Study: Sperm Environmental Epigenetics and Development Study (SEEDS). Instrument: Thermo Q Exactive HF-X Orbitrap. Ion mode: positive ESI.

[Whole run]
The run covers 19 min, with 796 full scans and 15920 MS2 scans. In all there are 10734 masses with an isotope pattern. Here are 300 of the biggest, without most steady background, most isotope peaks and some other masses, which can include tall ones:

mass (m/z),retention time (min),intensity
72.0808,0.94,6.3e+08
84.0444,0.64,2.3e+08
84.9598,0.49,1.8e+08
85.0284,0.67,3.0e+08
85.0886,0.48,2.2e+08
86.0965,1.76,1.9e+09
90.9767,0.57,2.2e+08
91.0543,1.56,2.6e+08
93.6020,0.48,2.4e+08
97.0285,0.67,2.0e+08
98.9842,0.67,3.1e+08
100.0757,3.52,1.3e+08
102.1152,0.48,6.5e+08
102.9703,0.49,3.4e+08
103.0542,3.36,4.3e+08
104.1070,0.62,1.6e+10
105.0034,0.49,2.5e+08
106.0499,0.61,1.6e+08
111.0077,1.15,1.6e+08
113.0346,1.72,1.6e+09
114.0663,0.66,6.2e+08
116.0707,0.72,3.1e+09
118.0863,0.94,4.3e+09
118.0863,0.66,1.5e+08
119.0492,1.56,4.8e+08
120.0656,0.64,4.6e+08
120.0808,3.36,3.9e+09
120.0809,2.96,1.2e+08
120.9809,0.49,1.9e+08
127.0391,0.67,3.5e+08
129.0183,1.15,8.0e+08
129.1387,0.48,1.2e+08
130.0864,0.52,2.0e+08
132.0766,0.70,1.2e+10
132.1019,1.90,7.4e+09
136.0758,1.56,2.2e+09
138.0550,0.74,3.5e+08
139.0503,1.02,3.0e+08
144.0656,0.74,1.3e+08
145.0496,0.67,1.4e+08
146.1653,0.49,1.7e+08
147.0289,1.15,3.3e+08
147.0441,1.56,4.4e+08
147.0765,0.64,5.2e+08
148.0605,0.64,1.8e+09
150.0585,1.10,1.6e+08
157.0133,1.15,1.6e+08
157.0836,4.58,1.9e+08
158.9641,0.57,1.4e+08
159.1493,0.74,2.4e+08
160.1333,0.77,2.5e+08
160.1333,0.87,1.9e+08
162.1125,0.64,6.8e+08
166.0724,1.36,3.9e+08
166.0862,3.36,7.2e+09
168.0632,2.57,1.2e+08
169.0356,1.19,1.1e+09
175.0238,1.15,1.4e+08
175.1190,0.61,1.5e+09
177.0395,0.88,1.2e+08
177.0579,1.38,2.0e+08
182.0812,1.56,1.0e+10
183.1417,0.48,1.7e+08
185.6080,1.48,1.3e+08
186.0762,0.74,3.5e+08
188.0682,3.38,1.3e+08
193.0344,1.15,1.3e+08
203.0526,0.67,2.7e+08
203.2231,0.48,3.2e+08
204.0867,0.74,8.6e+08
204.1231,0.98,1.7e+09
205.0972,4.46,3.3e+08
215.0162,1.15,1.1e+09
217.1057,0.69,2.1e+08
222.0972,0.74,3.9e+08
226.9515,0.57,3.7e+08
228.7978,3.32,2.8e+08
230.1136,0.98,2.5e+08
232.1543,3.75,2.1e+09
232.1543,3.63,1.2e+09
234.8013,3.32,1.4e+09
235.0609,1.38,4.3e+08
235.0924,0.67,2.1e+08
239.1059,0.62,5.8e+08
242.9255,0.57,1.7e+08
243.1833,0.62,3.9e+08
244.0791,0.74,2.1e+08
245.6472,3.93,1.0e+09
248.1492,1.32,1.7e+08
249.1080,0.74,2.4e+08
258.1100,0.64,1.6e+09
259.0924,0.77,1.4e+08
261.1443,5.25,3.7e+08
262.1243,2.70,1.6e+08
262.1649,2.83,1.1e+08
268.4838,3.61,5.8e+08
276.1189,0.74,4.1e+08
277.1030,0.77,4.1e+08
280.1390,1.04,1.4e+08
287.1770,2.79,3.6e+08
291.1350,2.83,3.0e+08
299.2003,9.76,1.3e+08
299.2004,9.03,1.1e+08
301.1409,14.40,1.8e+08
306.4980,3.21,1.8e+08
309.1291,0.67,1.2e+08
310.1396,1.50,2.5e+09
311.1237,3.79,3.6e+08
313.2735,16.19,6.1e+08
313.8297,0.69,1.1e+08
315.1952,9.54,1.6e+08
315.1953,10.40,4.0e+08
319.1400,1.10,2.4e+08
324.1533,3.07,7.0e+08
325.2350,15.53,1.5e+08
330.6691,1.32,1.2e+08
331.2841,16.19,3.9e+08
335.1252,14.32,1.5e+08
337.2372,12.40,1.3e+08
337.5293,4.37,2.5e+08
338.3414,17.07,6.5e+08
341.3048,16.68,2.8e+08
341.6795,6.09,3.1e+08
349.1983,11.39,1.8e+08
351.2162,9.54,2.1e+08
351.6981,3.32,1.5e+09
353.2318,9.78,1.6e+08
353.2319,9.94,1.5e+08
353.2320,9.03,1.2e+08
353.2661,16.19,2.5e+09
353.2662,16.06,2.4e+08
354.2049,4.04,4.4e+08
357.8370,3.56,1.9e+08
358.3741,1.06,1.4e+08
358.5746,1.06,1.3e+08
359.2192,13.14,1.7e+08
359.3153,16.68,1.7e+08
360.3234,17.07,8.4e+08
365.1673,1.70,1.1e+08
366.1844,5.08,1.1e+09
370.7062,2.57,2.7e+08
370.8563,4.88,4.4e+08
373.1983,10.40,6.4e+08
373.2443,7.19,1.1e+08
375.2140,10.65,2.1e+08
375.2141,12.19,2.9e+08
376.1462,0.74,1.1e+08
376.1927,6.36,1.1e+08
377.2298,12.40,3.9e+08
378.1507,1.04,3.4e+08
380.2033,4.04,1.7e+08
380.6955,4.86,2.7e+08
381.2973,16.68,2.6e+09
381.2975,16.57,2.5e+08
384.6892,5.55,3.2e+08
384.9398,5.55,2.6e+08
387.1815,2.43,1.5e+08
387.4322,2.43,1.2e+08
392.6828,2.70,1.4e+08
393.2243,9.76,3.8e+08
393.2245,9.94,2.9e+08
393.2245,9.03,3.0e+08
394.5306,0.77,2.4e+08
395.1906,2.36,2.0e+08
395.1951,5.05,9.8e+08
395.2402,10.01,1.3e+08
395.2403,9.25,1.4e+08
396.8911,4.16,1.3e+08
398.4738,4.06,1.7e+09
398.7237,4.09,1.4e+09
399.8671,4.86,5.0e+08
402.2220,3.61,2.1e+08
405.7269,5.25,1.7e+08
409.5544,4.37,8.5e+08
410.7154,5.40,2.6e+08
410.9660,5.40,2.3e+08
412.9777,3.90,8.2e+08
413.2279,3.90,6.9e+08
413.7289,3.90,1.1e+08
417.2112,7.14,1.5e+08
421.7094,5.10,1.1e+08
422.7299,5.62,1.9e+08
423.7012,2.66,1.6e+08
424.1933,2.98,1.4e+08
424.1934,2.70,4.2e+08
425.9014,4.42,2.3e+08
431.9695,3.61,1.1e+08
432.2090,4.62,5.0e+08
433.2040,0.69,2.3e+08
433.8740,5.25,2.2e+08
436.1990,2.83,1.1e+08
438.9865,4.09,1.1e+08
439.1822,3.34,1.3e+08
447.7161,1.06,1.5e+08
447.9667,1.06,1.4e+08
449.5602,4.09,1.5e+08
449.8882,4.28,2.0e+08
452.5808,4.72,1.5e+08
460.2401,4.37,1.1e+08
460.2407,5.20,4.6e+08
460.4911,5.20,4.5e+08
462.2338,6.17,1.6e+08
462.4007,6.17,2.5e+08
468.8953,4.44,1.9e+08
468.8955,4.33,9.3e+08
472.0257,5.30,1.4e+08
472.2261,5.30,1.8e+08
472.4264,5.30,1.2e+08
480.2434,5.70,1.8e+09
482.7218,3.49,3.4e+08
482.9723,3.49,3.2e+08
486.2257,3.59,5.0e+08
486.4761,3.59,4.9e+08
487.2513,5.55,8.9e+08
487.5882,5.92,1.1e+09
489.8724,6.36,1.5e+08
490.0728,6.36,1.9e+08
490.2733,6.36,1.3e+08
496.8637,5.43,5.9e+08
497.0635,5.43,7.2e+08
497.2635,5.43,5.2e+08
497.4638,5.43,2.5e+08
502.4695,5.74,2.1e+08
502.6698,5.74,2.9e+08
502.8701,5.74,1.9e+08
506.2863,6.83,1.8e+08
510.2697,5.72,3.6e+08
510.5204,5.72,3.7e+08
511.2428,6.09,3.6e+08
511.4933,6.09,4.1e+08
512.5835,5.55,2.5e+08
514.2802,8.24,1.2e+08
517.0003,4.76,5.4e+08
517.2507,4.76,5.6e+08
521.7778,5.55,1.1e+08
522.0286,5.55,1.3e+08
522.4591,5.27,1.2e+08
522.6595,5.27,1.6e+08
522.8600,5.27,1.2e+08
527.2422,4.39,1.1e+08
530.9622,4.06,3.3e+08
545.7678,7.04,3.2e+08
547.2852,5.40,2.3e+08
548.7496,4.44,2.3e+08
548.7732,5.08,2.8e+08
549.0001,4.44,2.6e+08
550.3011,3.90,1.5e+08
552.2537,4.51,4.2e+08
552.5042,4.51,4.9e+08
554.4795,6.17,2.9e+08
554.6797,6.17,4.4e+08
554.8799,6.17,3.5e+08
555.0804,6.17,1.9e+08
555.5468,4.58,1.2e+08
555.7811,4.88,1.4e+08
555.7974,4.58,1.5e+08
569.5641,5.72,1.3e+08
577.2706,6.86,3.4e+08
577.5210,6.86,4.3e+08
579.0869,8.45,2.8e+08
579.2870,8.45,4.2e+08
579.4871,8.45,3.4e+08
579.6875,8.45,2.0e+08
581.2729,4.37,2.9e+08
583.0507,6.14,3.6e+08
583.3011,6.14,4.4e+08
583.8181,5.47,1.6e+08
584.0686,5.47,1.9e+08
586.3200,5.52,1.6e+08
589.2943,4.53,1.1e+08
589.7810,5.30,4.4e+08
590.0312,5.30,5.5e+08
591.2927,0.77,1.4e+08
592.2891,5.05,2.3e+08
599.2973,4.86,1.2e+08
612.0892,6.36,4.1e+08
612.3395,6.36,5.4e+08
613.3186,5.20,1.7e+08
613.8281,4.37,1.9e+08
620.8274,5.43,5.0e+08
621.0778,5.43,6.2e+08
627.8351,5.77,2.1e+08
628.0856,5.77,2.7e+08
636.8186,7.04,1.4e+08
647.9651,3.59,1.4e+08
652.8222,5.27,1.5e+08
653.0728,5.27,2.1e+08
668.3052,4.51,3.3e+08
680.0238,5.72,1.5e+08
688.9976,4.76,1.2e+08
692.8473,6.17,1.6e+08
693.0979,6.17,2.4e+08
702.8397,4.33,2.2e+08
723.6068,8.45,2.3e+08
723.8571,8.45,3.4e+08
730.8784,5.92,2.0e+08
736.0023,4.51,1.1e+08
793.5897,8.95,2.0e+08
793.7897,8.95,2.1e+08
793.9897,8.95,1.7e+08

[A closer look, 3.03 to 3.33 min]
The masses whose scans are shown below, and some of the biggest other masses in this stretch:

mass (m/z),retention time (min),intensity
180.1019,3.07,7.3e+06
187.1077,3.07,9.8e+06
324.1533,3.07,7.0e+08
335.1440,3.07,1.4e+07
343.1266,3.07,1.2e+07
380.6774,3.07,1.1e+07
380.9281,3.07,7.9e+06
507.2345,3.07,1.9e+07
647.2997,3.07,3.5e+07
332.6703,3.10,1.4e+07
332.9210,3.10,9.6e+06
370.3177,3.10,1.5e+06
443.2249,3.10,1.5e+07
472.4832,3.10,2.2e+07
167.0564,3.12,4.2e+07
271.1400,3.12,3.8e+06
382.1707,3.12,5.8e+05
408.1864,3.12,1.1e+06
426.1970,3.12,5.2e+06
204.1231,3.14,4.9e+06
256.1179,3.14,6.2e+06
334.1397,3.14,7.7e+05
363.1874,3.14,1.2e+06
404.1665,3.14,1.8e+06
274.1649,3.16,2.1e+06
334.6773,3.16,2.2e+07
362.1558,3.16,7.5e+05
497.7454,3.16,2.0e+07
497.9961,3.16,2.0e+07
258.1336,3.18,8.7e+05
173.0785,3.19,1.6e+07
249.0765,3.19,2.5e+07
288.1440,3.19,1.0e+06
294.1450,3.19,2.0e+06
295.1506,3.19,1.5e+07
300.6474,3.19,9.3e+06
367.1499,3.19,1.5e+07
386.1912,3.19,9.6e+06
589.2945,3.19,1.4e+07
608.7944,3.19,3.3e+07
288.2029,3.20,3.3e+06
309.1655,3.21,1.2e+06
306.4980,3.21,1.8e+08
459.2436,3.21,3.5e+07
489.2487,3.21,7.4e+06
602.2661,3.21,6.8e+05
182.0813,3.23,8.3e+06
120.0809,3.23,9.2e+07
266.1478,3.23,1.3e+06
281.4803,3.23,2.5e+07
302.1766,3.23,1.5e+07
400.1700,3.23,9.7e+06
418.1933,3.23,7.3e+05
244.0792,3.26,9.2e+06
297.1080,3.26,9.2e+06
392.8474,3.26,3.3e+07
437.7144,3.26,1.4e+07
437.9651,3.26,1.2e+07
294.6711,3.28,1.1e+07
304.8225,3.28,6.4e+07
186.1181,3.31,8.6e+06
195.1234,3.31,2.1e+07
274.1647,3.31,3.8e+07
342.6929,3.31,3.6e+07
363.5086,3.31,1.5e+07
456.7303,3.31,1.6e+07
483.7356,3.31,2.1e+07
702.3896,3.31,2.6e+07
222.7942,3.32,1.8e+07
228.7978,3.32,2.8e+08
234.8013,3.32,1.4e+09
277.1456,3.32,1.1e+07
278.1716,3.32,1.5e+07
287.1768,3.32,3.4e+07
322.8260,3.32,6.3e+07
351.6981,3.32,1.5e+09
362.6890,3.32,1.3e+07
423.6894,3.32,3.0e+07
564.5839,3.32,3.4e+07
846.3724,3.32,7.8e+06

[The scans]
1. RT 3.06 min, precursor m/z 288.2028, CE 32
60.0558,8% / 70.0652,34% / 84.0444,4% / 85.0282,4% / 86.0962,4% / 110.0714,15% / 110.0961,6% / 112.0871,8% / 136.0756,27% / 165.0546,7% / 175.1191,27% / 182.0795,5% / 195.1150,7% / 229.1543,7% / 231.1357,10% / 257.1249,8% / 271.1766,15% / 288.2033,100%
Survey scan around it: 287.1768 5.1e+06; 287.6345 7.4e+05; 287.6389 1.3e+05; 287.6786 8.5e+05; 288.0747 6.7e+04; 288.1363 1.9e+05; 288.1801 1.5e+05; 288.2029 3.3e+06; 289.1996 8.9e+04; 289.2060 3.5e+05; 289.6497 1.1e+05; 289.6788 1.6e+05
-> Tentatively CCC(C)C(NC(=O)C(N)CCCN=C(N)N)C(=O)O or a related isomer (C12H25N5O3, [M+H]+). Confidence 0.50. Class: Carboxylic acids and derivatives.
Peak assignments:
70.0652: C4H8N+
84.0444: C4H6NO+
85.0282: C4H5O2+
86.0962: C5H12N+
110.0714: C5H8N3+
110.0961: C7H12N+
112.0871: C5H10N3+
136.0756: C8H10NO+
175.1191: C6H15N4O2+
229.1543: C11H21N2O3+
271.1766: C12H23N4O3+
288.2033: precursor

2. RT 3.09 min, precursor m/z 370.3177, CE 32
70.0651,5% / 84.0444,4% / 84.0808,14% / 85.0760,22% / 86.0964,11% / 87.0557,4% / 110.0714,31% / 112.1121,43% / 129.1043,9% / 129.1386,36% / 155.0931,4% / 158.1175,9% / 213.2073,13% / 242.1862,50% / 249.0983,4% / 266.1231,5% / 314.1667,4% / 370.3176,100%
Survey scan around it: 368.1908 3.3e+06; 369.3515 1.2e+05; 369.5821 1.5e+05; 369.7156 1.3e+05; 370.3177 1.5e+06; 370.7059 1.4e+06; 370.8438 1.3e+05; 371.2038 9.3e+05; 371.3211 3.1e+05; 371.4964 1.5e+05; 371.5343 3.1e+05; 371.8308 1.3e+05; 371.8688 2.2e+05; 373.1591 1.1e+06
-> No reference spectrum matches. Formula candidates: C19H40N5O2+, score 0.57. The first would be C19H39N5O2 as [M+H]+. If C19H40N5O2+: fragments: 242.1862 C12H24N3O2+, 213.2073 C11H25N4+, 158.1175 C8H16NO2+, 155.0931 C6H11N4O+, 129.1386 C7H17N2+, 112.1121 C7H14N+, 110.0714 C5H8N3+, 87.0557 C3H7N2O+, 86.0964 C5H12N+, 85.0760 C4H9N2+, 84.0808 C5H10N+, 84.0444 C4H6NO+, 70.0651 C4H8N+. The spectrum may be mixed.

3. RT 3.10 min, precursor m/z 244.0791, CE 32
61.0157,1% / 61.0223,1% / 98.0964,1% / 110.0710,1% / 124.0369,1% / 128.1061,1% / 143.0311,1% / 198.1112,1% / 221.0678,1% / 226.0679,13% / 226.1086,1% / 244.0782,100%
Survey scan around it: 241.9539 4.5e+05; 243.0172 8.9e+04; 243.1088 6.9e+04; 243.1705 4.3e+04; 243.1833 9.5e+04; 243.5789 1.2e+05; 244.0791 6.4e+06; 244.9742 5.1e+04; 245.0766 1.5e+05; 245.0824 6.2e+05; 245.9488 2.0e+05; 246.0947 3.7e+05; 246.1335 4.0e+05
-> [M+Na]+ of C8H15NO6; best candidate, uncertain: N-Acetyl-D-Mannosamine, CC(=O)NC(C=O)C(O)C(O)C(O)CO. Confidence 0.68. Class: Organooxygen compounds.
Structure candidates for C8H15NO6 [M+Na]+, most likely first:
N-Acetyl-D-Mannosamine, CC(=O)NC(C=O)C(O)C(O)C(O)CO, p=0.68
N-acetylglucosamine, CC(=O)NC1C(O)OC(CO)C(O)C1O, p=0.07
something else, p=0.25
Peak assignments:
98.0964: C6H12N+
124.0369: C4H7NNaO2+
143.0311: C4H8NaO4+
226.0679: C8H13NNaO5+
244.0782: precursor

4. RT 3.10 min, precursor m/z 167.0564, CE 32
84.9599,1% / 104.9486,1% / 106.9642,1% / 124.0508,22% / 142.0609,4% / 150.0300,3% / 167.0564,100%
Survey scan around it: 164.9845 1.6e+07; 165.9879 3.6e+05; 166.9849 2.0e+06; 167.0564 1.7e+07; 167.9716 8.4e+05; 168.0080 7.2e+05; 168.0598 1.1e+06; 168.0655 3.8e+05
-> Ion C6H7N4O2+, likely [M+H]+ of C6H6N4O2; structure open. Confidence 0.95. Class: Imidazopyrimidines.
Structure candidates for C6H6N4O2 [M+H]+, most likely first:
7-methylxanthine, Cn1cnc2nc(O)nc(O)c21, p=0.25
8-Methylxanthine, Cc1nc2[nH]c(=O)[nH]c(=O)c2[nH]1, p=0.09
9-Methylxanthine, Cn1cnc2c(=O)[nH]c(=O)[nH]c21, p=0.05
5-amino-3-methylimidazo[4,5-d][1,3]oxazin-7-one, Cn1cnc2c(=O)oc(N)nc21, p=0.03
something else, p=0.58
Peak assignments:
124.0508: C5H6N3O+
150.0300: C6H4N3O2+
167.0564: precursor

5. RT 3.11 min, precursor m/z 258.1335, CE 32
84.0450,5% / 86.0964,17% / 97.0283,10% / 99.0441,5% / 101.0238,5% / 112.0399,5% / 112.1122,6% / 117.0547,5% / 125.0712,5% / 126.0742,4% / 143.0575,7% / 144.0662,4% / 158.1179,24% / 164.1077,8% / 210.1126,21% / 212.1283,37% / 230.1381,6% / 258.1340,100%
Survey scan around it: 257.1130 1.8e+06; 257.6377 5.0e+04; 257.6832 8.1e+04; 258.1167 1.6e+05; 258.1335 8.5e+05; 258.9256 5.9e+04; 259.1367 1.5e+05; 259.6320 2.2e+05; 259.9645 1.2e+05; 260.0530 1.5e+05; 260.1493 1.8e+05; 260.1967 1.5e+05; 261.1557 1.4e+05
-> Composition C12H20NO5+; not identified further. Confidence 0.96.
Peak assignments:
84.0450: C4H6NO+
86.0964: C5H12N+
97.0283: C5H5O2+
99.0441: C5H7O2+
101.0238: C4H5O3+
112.0399: C5H6NO2+
112.1122: C7H14N+
117.0547: C5H9O3+
144.0662: C6H10NO3+
158.1179: C8H16NO2+
164.1077: C10H14NO+
210.1126: C11H16NO3+
212.1283: C11H18NO3+
230.1381: C11H20NO4+
258.1340: precursor

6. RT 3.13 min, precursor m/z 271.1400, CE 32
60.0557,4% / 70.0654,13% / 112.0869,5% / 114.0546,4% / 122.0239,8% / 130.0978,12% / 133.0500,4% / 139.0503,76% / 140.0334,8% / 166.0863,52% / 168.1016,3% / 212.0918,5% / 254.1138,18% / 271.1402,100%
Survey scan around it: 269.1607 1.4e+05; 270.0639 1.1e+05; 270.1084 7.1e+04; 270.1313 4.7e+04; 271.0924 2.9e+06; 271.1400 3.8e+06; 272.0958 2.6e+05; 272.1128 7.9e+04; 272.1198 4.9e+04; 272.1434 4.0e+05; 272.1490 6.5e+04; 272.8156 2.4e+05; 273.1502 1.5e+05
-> Composition C11H19N4O4+; not identified further. Confidence 0.98. Class: Carboxylic acids and derivatives.
Peak assignments:
70.0654: C4H8N+
112.0869: C5H10N3+
114.0546: C5H8NO2+
122.0239: C6H4NO2+
130.0978: C5H12N3O+
133.0500: C5H9O4+
139.0503: C6H7N2O2+
166.0863: C9H12NO2+
168.1016: C9H14NO2+
212.0918: C10H14NO4+
254.1138: C11H16N3O4+
271.1402: precursor

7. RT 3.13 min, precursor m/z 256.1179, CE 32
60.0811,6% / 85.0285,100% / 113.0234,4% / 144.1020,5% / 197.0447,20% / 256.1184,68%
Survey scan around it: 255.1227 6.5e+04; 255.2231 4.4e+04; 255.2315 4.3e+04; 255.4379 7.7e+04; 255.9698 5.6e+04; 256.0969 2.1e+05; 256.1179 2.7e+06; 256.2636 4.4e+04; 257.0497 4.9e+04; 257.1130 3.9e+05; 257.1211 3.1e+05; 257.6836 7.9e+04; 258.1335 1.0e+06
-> Composition C12H18NO5+; not identified further. Confidence 0.99.
Peak assignments:
60.0811: C3H10N+
85.0285: C4H5O2+
113.0234: C5H5O3+
144.1020: C7H14NO2+
197.0447: C9H9O5+
256.1184: precursor

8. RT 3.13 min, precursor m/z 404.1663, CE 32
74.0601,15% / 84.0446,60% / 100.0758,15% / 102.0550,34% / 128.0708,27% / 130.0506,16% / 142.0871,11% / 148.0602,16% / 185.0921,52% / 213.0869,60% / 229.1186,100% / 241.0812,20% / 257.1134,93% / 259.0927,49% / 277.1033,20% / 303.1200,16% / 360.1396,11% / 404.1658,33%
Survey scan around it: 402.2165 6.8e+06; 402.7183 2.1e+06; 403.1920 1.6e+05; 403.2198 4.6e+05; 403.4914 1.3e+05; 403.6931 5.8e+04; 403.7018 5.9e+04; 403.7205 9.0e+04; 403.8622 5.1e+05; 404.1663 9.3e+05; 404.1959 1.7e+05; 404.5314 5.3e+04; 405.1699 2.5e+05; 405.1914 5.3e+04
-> Ion C16H26N3O9+, likely [M+H]+ of C16H25N3O9; structure open. Confidence 0.77. The spectrum may be mixed.
Peak assignments:
74.0601: C3H8NO+
84.0446: C4H6NO+
100.0758: C5H10NO+
102.0550: C4H8NO2+
128.0708: C6H10NO2+
130.0506: C5H8NO3+
142.0871: C7H12NO2+
148.0602: C5H10NO4+
185.0921: C8H13N2O3+
213.0869: C9H13N2O4+
229.1186: C10H17N2O4+
241.0812: C10H13N2O5+
257.1134: C11H17N2O5+
259.0927: C10H15N2O6+
277.1033: C10H17N2O7+
303.1200: C12H19N2O7+
360.1396: C14H22N3O8+
404.1658: precursor

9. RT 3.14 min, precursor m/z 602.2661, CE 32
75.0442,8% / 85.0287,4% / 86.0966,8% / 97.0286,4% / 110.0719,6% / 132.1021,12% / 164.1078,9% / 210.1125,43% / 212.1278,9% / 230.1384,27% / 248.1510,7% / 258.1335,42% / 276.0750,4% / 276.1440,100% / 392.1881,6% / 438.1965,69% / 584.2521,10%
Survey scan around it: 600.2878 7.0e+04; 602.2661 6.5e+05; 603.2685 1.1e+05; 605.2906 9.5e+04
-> Ion C24H44NO16+, likely [M+H]+ of C24H43NO16; structure open. Confidence 0.80.
Peak assignments:
75.0442: C3H7O2+
85.0287: C4H5O2+
86.0966: C5H12N+
97.0286: C5H5O2+
132.1021: C6H14NO2+
164.1078: C10H14NO+
210.1125: C11H16NO3+
212.1278: C11H18NO3+
230.1384: C11H20NO4+
258.1335: C12H20NO5+
276.1440: C12H22NO6+
438.1965: C18H32NO11+

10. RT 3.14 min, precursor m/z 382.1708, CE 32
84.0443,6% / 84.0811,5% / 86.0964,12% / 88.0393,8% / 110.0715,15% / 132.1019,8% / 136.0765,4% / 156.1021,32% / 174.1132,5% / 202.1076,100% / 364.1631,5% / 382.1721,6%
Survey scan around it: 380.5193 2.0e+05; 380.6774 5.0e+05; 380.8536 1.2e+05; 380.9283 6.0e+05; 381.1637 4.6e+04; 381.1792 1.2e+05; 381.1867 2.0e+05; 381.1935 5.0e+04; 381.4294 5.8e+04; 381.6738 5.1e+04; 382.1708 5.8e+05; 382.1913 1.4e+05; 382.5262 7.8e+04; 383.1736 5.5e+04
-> Ion C15H28NO10+, likely [M+H]+ of C15H27NO10; structure open. Confidence 0.91.
Peak assignments:
84.0443: C4H6NO+
84.0811: C5H10N+
86.0964: C5H12N+
88.0393: C3H6NO2+
132.1019: C6H14NO2+
136.0765: C8H10NO+
156.1021: C8H14NO2+
174.1132: C8H16NO3+
202.1076: C9H16NO4+
382.1721: precursor

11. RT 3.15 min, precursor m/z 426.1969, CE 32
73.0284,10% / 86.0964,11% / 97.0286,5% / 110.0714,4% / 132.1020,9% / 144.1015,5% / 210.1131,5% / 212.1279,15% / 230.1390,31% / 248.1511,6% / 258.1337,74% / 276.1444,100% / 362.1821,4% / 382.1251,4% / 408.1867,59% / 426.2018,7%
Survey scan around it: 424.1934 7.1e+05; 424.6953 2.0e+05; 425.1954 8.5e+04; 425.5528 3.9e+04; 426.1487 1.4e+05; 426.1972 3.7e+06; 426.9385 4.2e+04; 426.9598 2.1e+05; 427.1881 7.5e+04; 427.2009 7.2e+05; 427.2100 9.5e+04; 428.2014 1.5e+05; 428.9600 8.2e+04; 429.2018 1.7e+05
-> Ion C17H32NO11+, likely [M+H]+ of C17H31NO11; structure open. Confidence 0.99.
Peak assignments:
73.0284: C3H5O2+
86.0964: C5H12N+
97.0286: C5H5O2+
132.1020: C6H14NO2+
144.1015: C7H14NO2+
210.1131: C11H16NO3+
212.1279: C11H18NO3+
230.1390: C11H20NO4+
258.1337: C12H20NO5+
276.1444: C12H22NO6+
362.1821: C16H28NO8+
408.1867: C17H30NO10+
426.2018: precursor

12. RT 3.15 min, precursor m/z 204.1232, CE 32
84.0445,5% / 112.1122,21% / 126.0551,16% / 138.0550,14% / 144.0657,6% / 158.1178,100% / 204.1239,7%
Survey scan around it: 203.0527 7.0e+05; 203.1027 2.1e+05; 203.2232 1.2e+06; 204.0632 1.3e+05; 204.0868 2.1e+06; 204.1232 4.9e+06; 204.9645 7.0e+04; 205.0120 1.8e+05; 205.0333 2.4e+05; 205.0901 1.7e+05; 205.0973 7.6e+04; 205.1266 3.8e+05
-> Composition C9H18NO4+; not identified further. Confidence 1.00. Class: Carboxylic acids and derivatives.
Peak assignments:
84.0445: C4H6NO+
112.1122: C7H14N+
126.0551: C6H8NO2+
138.0550: C7H8NO2+
144.0657: C6H10NO3+
158.1178: C8H16NO2+
204.1239: precursor

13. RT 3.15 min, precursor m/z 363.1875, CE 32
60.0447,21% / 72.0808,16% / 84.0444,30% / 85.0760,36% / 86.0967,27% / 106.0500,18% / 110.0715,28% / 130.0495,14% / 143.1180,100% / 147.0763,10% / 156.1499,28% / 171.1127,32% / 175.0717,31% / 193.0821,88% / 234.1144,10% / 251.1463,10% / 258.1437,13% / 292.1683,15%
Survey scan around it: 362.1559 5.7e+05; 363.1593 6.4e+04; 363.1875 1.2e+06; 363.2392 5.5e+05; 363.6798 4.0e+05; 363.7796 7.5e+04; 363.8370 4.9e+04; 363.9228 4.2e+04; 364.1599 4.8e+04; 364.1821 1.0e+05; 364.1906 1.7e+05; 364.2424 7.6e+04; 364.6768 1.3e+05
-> Ion C14H27N4O7+, likely [M+H]+ of C14H26N4O7; structure open. Confidence 0.97. Class: Polypeptides.
Structure candidates for C14H26N4O7 [M+H]+, most likely first:
CCC(C)C(NC(=O)CN)C(=O)NC(CO)C(=O)NC(CO)C(=O)O (in silico), p=0.07
CC(C)CC(NC(=O)CN)C(=O)NC(CO)C(=O)NC(CO)C(=O)O (in silico), p=0.04
something else, p=0.89
Peak assignments:
60.0447: C2H6NO+
72.0808: C4H10N+
84.0444: C4H6NO+
85.0760: C4H9N2+
86.0967: C5H12N+
106.0500: C3H8NO3+
110.0715: C5H8N3+
130.0495: C5H8NO3+
143.1180: C7H15N2O+
147.0763: C5H11N2O3+
156.1499: C8H18N3+
171.1127: C8H15N2O2+
175.0717: C6H11N2O4+
193.0821: C6H13N2O5+

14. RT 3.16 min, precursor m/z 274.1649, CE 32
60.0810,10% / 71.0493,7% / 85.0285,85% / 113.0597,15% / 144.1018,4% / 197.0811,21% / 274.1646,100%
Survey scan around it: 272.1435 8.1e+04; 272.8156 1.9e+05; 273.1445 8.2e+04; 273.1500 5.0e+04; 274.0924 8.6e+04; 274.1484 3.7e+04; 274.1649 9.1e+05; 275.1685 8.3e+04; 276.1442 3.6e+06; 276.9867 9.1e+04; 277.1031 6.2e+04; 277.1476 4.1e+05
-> Fragments are those of a acylcarnitine. Mass fits CAR 6:1;O, C13H23NO5, as [M+H]+.
Peak assignments:
60.0810: C3H10N+
71.0493: C4H7O+
85.0285: C4H5O2+
113.0597: C6H9O2+
144.1018: C7H14NO2+
197.0811: C10H13O4+
274.1646: precursor

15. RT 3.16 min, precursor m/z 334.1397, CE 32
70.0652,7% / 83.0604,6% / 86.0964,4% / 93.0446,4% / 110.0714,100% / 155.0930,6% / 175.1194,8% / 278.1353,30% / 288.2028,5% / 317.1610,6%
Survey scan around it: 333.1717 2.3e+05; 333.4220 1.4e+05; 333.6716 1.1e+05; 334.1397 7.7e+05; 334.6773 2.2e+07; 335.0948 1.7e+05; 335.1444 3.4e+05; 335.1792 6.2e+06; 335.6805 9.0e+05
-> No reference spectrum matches. No formula scored well. Small ions: 155.0930 C6H11N4O+, 110.0714 C5H8N3+, 83.0604 C4H7N2+, 70.0652 C4H8N+. Possible markers: 110.0714 (histidine immonium). The spectrum may be mixed.

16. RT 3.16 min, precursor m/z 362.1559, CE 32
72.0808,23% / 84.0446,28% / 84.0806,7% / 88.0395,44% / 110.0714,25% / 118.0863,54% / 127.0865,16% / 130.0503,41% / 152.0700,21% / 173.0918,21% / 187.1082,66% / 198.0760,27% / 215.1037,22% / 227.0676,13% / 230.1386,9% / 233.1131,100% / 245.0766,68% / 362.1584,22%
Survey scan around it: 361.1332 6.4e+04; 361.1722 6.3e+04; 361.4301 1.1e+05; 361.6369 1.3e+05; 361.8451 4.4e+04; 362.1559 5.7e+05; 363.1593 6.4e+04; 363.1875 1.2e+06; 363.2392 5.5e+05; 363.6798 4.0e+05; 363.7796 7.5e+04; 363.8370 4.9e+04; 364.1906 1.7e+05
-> Ion C14H24N3O8+, likely [M+H]+ of C14H23N3O8; structure open. Confidence 1.00. Class: Carboxylic acids and derivatives.
Structure candidates for C14H23N3O8 [M+H]+, most likely first:
CC(C)C(NC(=O)C(CC(=O)O)NC(=O)CCC(N)C(=O)O)C(=O)O (in silico), p=0.11
something else, p=0.89
Peak assignments:
72.0808: C4H10N+
84.0446: C4H6NO+
84.0806: C5H10N+
88.0395: C3H6NO2+
110.0714: C5H8N3+
118.0863: C5H12NO2+
127.0865: C6H11N2O+
130.0503: C5H8NO3+
152.0700: C8H10NO2+
173.0918: C7H13N2O3+
187.1082: C8H15N2O3+
198.0760: C9H12NO4+
215.1037: C9H15N2O4+
230.1386: C11H20NO4+
233.1131: C9H17N2O5+
245.0766: C9H13N2O6+
362.1584: precursor

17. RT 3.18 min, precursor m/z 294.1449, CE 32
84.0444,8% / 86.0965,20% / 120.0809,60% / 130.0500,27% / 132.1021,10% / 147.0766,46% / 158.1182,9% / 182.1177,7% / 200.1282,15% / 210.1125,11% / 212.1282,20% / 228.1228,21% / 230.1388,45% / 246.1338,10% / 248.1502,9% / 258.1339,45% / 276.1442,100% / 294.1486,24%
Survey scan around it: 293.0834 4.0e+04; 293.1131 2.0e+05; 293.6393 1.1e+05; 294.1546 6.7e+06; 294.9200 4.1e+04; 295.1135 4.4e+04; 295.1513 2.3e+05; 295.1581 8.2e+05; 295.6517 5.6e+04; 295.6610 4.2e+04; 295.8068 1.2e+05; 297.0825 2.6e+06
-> Tentatively Phe-Gln, NC(=O)CCC(NC(=O)C(N)Cc1ccccc1)C(=O)O or a related isomer (C14H19N3O4, [M+H]+). Confidence 0.58. Class: Carboxylic acids and derivatives. The spectrum may be mixed.
Peak assignments:
84.0444: C4H6NO+
86.0965: C5H12N+
120.0809: C8H10N+
130.0500: C5H8NO3+
132.1021: C6H14NO2+
147.0766: C5H11N2O3+
158.1182: C8H16NO2+
182.1177: C10H16NO2+
200.1282: C10H18NO3+
210.1125: C11H16NO3+
212.1282: C11H18NO3+
228.1228: C11H18NO4+
294.1486: precursor

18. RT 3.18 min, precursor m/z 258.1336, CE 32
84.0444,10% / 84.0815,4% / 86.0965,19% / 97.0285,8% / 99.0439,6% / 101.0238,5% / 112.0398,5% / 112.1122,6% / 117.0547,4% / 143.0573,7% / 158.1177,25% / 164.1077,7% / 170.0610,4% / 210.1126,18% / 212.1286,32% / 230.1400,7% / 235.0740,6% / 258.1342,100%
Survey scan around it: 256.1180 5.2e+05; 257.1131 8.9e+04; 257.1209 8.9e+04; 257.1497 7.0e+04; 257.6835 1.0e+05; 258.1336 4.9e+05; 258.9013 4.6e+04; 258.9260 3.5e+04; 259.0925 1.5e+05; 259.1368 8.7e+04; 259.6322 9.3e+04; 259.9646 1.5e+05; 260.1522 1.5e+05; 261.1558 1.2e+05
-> Composition C12H20NO5+; not identified further. Confidence 0.96.
Peak assignments:
84.0444: C4H6NO+
84.0815: C5H10N+
86.0965: C5H12N+
97.0285: C5H5O2+
99.0439: C5H7O2+
101.0238: C4H5O3+
112.0398: C5H6NO2+
112.1122: C7H14N+
117.0547: C5H9O3+
158.1177: C8H16NO2+
164.1077: C10H14NO+
170.0610: C11H8NO+
210.1126: C11H16NO3+
212.1286: C11H18NO3+
258.1342: precursor

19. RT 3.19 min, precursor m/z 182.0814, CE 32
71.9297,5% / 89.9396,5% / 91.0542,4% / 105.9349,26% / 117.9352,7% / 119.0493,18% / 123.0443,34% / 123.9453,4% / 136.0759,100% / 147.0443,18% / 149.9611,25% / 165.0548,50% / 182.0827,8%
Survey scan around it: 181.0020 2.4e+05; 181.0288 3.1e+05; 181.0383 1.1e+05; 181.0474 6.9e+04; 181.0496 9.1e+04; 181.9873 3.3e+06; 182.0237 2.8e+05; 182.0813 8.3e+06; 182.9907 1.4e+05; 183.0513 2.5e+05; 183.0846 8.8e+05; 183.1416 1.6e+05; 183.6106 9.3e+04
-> Best structure, with high confidence: Tyrosine, NC(Cc1ccc(O)cc1)C(=O)O (C9H11NO3, [M+H]+). Confidence 1.00. Class: Carboxylic acids and derivatives.
Structure candidates for C9H11NO3 [M+H]+, most likely first:
Tyrosine, NC(Cc1ccc(O)cc1)C(=O)O, p=1.00
something else, p=0.00
Peak assignments:
91.0542: C7H7+ benzyl/tropylium
119.0493: C8H7O+
123.0443: C7H7O2+
136.0759: C8H10NO+ tyrosine immonium
147.0443: C9H7O2+
165.0548: C9H9O3+
182.0827: precursor

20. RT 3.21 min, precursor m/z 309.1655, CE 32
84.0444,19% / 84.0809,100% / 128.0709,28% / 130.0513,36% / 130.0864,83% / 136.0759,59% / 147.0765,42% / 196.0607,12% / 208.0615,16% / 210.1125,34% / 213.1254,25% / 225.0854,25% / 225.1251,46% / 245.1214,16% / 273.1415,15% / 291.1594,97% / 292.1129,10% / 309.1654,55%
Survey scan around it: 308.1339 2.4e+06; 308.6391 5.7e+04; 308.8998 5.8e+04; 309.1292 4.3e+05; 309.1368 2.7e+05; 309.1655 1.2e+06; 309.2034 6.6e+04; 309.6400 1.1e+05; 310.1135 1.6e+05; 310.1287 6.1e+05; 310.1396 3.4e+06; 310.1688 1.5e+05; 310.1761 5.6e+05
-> Ion C12H25N2O7+, likely [M+H]+ of C12H24N2O7; structure open. Confidence 0.97.
Structure candidates for C12H24N2O7 [M+H]+, most likely first:
fructosyl-lysine, NC(CCCCNCC(=O)C(O)C(O)C(O)CO)C(=O)O, p=0.22
NCCCCC(NCC1(O)OC(CO)C(O)C1O)C(=O)O, p=0.03
something else, p=0.75
Peak assignments:
84.0444: C4H6NO+
84.0809: C5H10N+
128.0709: C6H10NO2+
130.0864: C6H12NO2+
136.0759: C8H10NO+
147.0765: C5H11N2O3+
196.0607: C9H10NO4+
210.1125: C11H16NO3+
309.1654: precursor

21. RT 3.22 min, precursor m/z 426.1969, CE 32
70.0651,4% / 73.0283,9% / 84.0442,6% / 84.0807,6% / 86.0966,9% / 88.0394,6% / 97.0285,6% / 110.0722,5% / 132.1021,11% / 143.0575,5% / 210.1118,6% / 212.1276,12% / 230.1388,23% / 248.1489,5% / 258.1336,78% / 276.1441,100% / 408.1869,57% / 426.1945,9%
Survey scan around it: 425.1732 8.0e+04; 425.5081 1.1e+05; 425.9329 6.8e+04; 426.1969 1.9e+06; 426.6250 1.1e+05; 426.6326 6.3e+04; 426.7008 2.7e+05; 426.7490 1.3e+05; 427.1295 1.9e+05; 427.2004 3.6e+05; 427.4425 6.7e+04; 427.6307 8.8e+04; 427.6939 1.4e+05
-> Ion C17H32NO11+, likely [M+H]+ of C17H31NO11; structure open. Confidence 0.98.
Peak assignments:
70.0651: C4H8N+
73.0283: C3H5O2+
84.0442: C4H6NO+
84.0807: C5H10N+
86.0966: C5H12N+
88.0394: C3H6NO2+
97.0285: C5H5O2+
132.1021: C6H14NO2+
210.1118: C11H16NO3+
212.1276: C11H18NO3+
230.1388: C11H20NO4+
248.1489: C11H22NO5+
258.1336: C12H20NO5+
276.1441: C12H22NO6+
408.1869: C17H30NO10+
426.1945: precursor

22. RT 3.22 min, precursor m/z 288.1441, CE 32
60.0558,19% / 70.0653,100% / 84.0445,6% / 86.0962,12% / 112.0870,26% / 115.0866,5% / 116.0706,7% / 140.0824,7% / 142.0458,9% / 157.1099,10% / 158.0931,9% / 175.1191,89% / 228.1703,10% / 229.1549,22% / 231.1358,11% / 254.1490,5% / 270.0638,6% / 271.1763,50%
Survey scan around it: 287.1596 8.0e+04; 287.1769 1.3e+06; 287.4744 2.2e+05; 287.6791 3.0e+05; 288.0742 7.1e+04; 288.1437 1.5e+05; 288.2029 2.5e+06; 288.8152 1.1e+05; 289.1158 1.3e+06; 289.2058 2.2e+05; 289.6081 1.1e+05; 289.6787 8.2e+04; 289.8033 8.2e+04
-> Tentative composition C13H22NO6+. This spectrum alone may not be enough to confirm it. The spectrum may be mixed.

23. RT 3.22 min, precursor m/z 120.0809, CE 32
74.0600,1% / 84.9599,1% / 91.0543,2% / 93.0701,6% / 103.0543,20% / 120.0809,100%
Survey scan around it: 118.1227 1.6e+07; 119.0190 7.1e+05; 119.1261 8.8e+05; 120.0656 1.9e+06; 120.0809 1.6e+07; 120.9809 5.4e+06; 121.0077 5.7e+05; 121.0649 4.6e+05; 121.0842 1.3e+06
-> Composition C8H10N+; not identified further. Possibly formed in the source. Confidence 1.00.
Peak assignments:
91.0543: C7H7+
93.0701: C7H9+
103.0543: C8H7+
120.0809: precursor

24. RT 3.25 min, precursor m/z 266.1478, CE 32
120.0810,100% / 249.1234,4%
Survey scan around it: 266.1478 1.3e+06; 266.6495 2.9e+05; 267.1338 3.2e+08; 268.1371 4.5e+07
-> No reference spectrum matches. Formula candidates: C11H21N3NaO3+, score 0.43.

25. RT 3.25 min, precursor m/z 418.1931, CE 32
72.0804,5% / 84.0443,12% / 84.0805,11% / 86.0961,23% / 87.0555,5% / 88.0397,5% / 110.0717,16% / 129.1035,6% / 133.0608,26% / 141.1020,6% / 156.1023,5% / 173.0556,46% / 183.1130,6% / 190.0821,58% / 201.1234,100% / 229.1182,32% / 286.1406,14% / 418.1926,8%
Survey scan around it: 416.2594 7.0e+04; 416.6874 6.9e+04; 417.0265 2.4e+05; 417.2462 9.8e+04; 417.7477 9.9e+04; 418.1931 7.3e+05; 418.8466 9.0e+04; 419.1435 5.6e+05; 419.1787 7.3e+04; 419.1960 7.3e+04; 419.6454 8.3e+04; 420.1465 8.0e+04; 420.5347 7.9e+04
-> Ion C16H28N5O8+, likely [M+H]+ of C16H27N5O8; structure open. Confidence 1.00. Class: Polypeptides.
Peak assignments:
72.0804: C4H10N+
84.0443: C4H6NO+
84.0805: C5H10N+
86.0961: C5H12N+
87.0555: C3H7N2O+
88.0397: C3H6NO2+
110.0717: C5H8N3+
133.0608: C4H9N2O3+
141.1020: C7H13N2O+
156.1023: C8H14NO2+
173.0556: C6H9N2O4+
183.1130: C9H15N2O2+
190.0821: C6H12N3O4+
201.1234: C9H17N2O3+
229.1182: C10H17N2O4+
286.1406: C12H20N3O5+
418.1926: precursor

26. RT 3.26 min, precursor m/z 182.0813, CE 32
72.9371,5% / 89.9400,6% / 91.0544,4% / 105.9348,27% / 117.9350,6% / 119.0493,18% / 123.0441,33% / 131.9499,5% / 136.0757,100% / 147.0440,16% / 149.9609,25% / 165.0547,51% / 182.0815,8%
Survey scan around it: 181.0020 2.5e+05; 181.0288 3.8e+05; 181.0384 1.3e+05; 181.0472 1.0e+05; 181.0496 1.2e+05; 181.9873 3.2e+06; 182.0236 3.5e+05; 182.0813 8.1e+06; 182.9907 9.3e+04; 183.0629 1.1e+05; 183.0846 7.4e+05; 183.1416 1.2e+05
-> Best structure, with high confidence: Tyrosine, NC(Cc1ccc(O)cc1)C(=O)O (C9H11NO3, [M+H]+). Confidence 1.00. Class: Carboxylic acids and derivatives.
Structure candidates for C9H11NO3 [M+H]+, most likely first:
Tyrosine, NC(Cc1ccc(O)cc1)C(=O)O, p=1.00
something else, p=0.00
Peak assignments:
91.0544: C7H7+ benzyl/tropylium
119.0493: C8H7O+
123.0441: C7H7O2+
136.0757: C8H10NO+ tyrosine immonium
147.0440: C9H7O2+
165.0547: C9H9O3+
182.0815: precursor

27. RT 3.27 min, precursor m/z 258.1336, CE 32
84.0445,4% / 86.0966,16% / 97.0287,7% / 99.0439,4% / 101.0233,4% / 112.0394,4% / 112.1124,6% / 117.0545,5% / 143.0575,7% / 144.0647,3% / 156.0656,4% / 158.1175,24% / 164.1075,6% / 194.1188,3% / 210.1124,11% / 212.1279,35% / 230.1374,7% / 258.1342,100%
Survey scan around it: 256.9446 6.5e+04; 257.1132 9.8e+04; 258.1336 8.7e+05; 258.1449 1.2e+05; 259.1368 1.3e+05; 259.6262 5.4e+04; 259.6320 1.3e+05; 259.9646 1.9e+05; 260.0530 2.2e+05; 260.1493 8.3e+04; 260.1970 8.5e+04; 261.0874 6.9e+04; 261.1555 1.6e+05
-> Composition C12H20NO5+; not identified further. Confidence 0.96.
Peak assignments:
84.0445: C4H6NO+
86.0966: C5H12N+
97.0287: C5H5O2+
99.0439: C5H7O2+
101.0233: C4H5O3+
112.0394: C5H6NO2+
112.1124: C7H14N+
117.0545: C5H9O3+
144.0647: C6H10NO3+
156.0656: C7H10NO3+
158.1175: C8H16NO2+
164.1075: C10H14NO+
210.1124: C11H16NO3+
212.1279: C11H18NO3+
258.1342: precursor

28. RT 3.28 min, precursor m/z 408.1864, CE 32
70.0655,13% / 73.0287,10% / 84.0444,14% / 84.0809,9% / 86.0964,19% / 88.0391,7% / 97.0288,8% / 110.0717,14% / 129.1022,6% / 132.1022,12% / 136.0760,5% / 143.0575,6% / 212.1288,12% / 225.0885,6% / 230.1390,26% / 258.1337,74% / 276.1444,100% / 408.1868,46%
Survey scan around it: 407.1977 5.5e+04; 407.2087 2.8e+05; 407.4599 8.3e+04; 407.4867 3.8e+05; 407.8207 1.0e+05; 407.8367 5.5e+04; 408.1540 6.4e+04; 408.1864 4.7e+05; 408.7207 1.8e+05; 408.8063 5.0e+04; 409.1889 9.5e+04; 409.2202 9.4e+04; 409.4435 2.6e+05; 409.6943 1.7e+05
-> Comes out with scan 11, whose fragments include this mass, so it may be a piece formed before the scan. Without that clue: Composition C17H30NO10+; not identified further. Confidence 0.98.
Peak assignments:
70.0655: C4H8N+
73.0287: C3H5O2+
84.0444: C4H6NO+
84.0809: C5H10N+
86.0964: C5H12N+
88.0391: C3H6NO2+
97.0288: C5H5O2+
132.1022: C6H14NO2+
136.0760: C8H10NO+
212.1288: C11H18NO3+
230.1390: C11H20NO4+
258.1337: C12H20NO5+
276.1444: C12H22NO6+
408.1868: precursor

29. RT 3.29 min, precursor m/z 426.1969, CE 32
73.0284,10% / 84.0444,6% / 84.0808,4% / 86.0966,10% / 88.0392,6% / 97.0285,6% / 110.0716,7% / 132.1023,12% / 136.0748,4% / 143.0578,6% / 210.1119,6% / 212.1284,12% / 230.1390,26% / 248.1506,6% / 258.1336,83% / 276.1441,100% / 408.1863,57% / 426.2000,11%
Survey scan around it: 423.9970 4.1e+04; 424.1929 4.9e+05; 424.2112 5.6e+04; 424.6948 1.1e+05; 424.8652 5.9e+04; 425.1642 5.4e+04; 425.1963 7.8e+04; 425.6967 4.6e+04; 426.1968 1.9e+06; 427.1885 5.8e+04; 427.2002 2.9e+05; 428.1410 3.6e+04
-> Ion C17H32NO11+, likely [M+H]+ of C17H31NO11; structure open. Confidence 0.98.
Peak assignments:
73.0284: C3H5O2+
84.0444: C4H6NO+
84.0808: C5H10N+
86.0966: C5H12N+
88.0392: C3H6NO2+
97.0285: C5H5O2+
132.1023: C6H14NO2+
136.0748: C8H10NO+
210.1119: C11H16NO3+
212.1284: C11H18NO3+
230.1390: C11H20NO4+
258.1336: C12H20NO5+
276.1441: C12H22NO6+
408.1863: C17H30NO10+
426.2000: precursor

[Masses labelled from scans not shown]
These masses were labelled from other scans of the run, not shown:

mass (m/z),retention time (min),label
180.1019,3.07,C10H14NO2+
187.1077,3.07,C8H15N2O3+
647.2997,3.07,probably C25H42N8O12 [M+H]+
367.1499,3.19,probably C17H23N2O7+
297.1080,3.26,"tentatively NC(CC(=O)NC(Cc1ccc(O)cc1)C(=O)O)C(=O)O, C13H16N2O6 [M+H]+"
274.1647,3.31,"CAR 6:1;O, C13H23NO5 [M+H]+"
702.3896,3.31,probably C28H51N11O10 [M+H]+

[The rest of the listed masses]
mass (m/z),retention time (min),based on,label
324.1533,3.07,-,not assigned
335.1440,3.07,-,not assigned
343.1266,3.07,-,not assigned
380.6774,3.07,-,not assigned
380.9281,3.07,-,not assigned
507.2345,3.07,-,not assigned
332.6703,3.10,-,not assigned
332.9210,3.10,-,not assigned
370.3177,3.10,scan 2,not assigned
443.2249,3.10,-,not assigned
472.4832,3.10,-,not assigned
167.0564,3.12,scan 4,probably C6H6N4O2 [M+H]+
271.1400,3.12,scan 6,C11H19N4O4+
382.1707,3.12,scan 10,probably C15H27NO10 [M+H]+
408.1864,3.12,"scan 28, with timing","C17H30NO10+, probably an in-source fragment of the molecule that gives 426.1970 (C17H31NO11)"
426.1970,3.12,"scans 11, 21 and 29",probably C17H31NO11 [M+H]+
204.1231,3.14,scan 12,C9H18NO4+
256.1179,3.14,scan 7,C12H18NO5+
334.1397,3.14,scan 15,not assigned
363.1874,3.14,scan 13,probably C14H26N4O7 [M+H]+
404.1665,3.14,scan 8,probably C16H25N3O9 [M+H]+ (the spectrum may be mixed)
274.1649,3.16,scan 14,"CAR 6:1;O, C13H23NO5 [M+H]+"
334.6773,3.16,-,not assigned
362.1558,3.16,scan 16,probably C14H23N3O8 [M+H]+
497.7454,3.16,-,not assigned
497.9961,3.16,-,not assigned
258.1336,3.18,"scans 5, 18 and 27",C12H20NO5+
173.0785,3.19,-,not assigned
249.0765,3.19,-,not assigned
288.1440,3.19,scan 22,tentatively C13H22NO6+ (the spectrum may be mixed)
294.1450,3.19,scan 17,"tentatively Phe-Gln or an isomer, C14H19N3O4 [M+H]+ (the spectrum may be mixed)"
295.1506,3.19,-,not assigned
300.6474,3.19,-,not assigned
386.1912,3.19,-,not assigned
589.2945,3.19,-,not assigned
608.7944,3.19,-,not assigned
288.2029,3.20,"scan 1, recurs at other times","tentatively CCC(C)C(NC(=O)C(N)CCCN=C(N)N)C(=O)O or an isomer, C12H25N5O3 [M+H]+ (perhaps background, or a peak's tail)"
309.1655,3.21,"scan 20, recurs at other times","probably C12H24N2O7 [M+H]+ (perhaps background, or a peak's tail)"
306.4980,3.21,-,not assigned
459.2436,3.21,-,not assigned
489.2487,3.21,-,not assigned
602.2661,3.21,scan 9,probably C24H43NO16 [M+H]+
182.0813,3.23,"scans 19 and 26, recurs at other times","Tyrosine, C9H11NO3 [M+H]+ (perhaps background, or a peak's tail)"
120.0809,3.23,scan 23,C8H10N+
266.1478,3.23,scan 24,not assigned
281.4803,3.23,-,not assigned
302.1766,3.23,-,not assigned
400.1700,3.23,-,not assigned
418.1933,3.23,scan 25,probably C16H27N5O8 [M+H]+
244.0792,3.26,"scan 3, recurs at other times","tentatively N-Acetyl-D-Mannosamine, C8H15NO6 [M+Na]+ (perhaps background, or a peak's tail)"
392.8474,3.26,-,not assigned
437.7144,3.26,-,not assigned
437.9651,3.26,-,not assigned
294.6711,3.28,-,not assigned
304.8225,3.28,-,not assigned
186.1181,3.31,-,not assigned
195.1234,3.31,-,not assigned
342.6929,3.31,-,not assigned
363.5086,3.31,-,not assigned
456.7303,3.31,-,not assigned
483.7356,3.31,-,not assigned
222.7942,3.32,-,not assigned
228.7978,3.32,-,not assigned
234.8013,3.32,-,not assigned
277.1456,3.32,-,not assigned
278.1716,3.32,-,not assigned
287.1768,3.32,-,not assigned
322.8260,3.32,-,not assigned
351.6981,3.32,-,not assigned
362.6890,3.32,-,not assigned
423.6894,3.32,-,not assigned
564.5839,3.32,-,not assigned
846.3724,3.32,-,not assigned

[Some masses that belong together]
- At 3.12 min, 2 masses probably come from one molecule, C17H31NO11: 426.1970 [M+H]+ and 408.1864 fragment.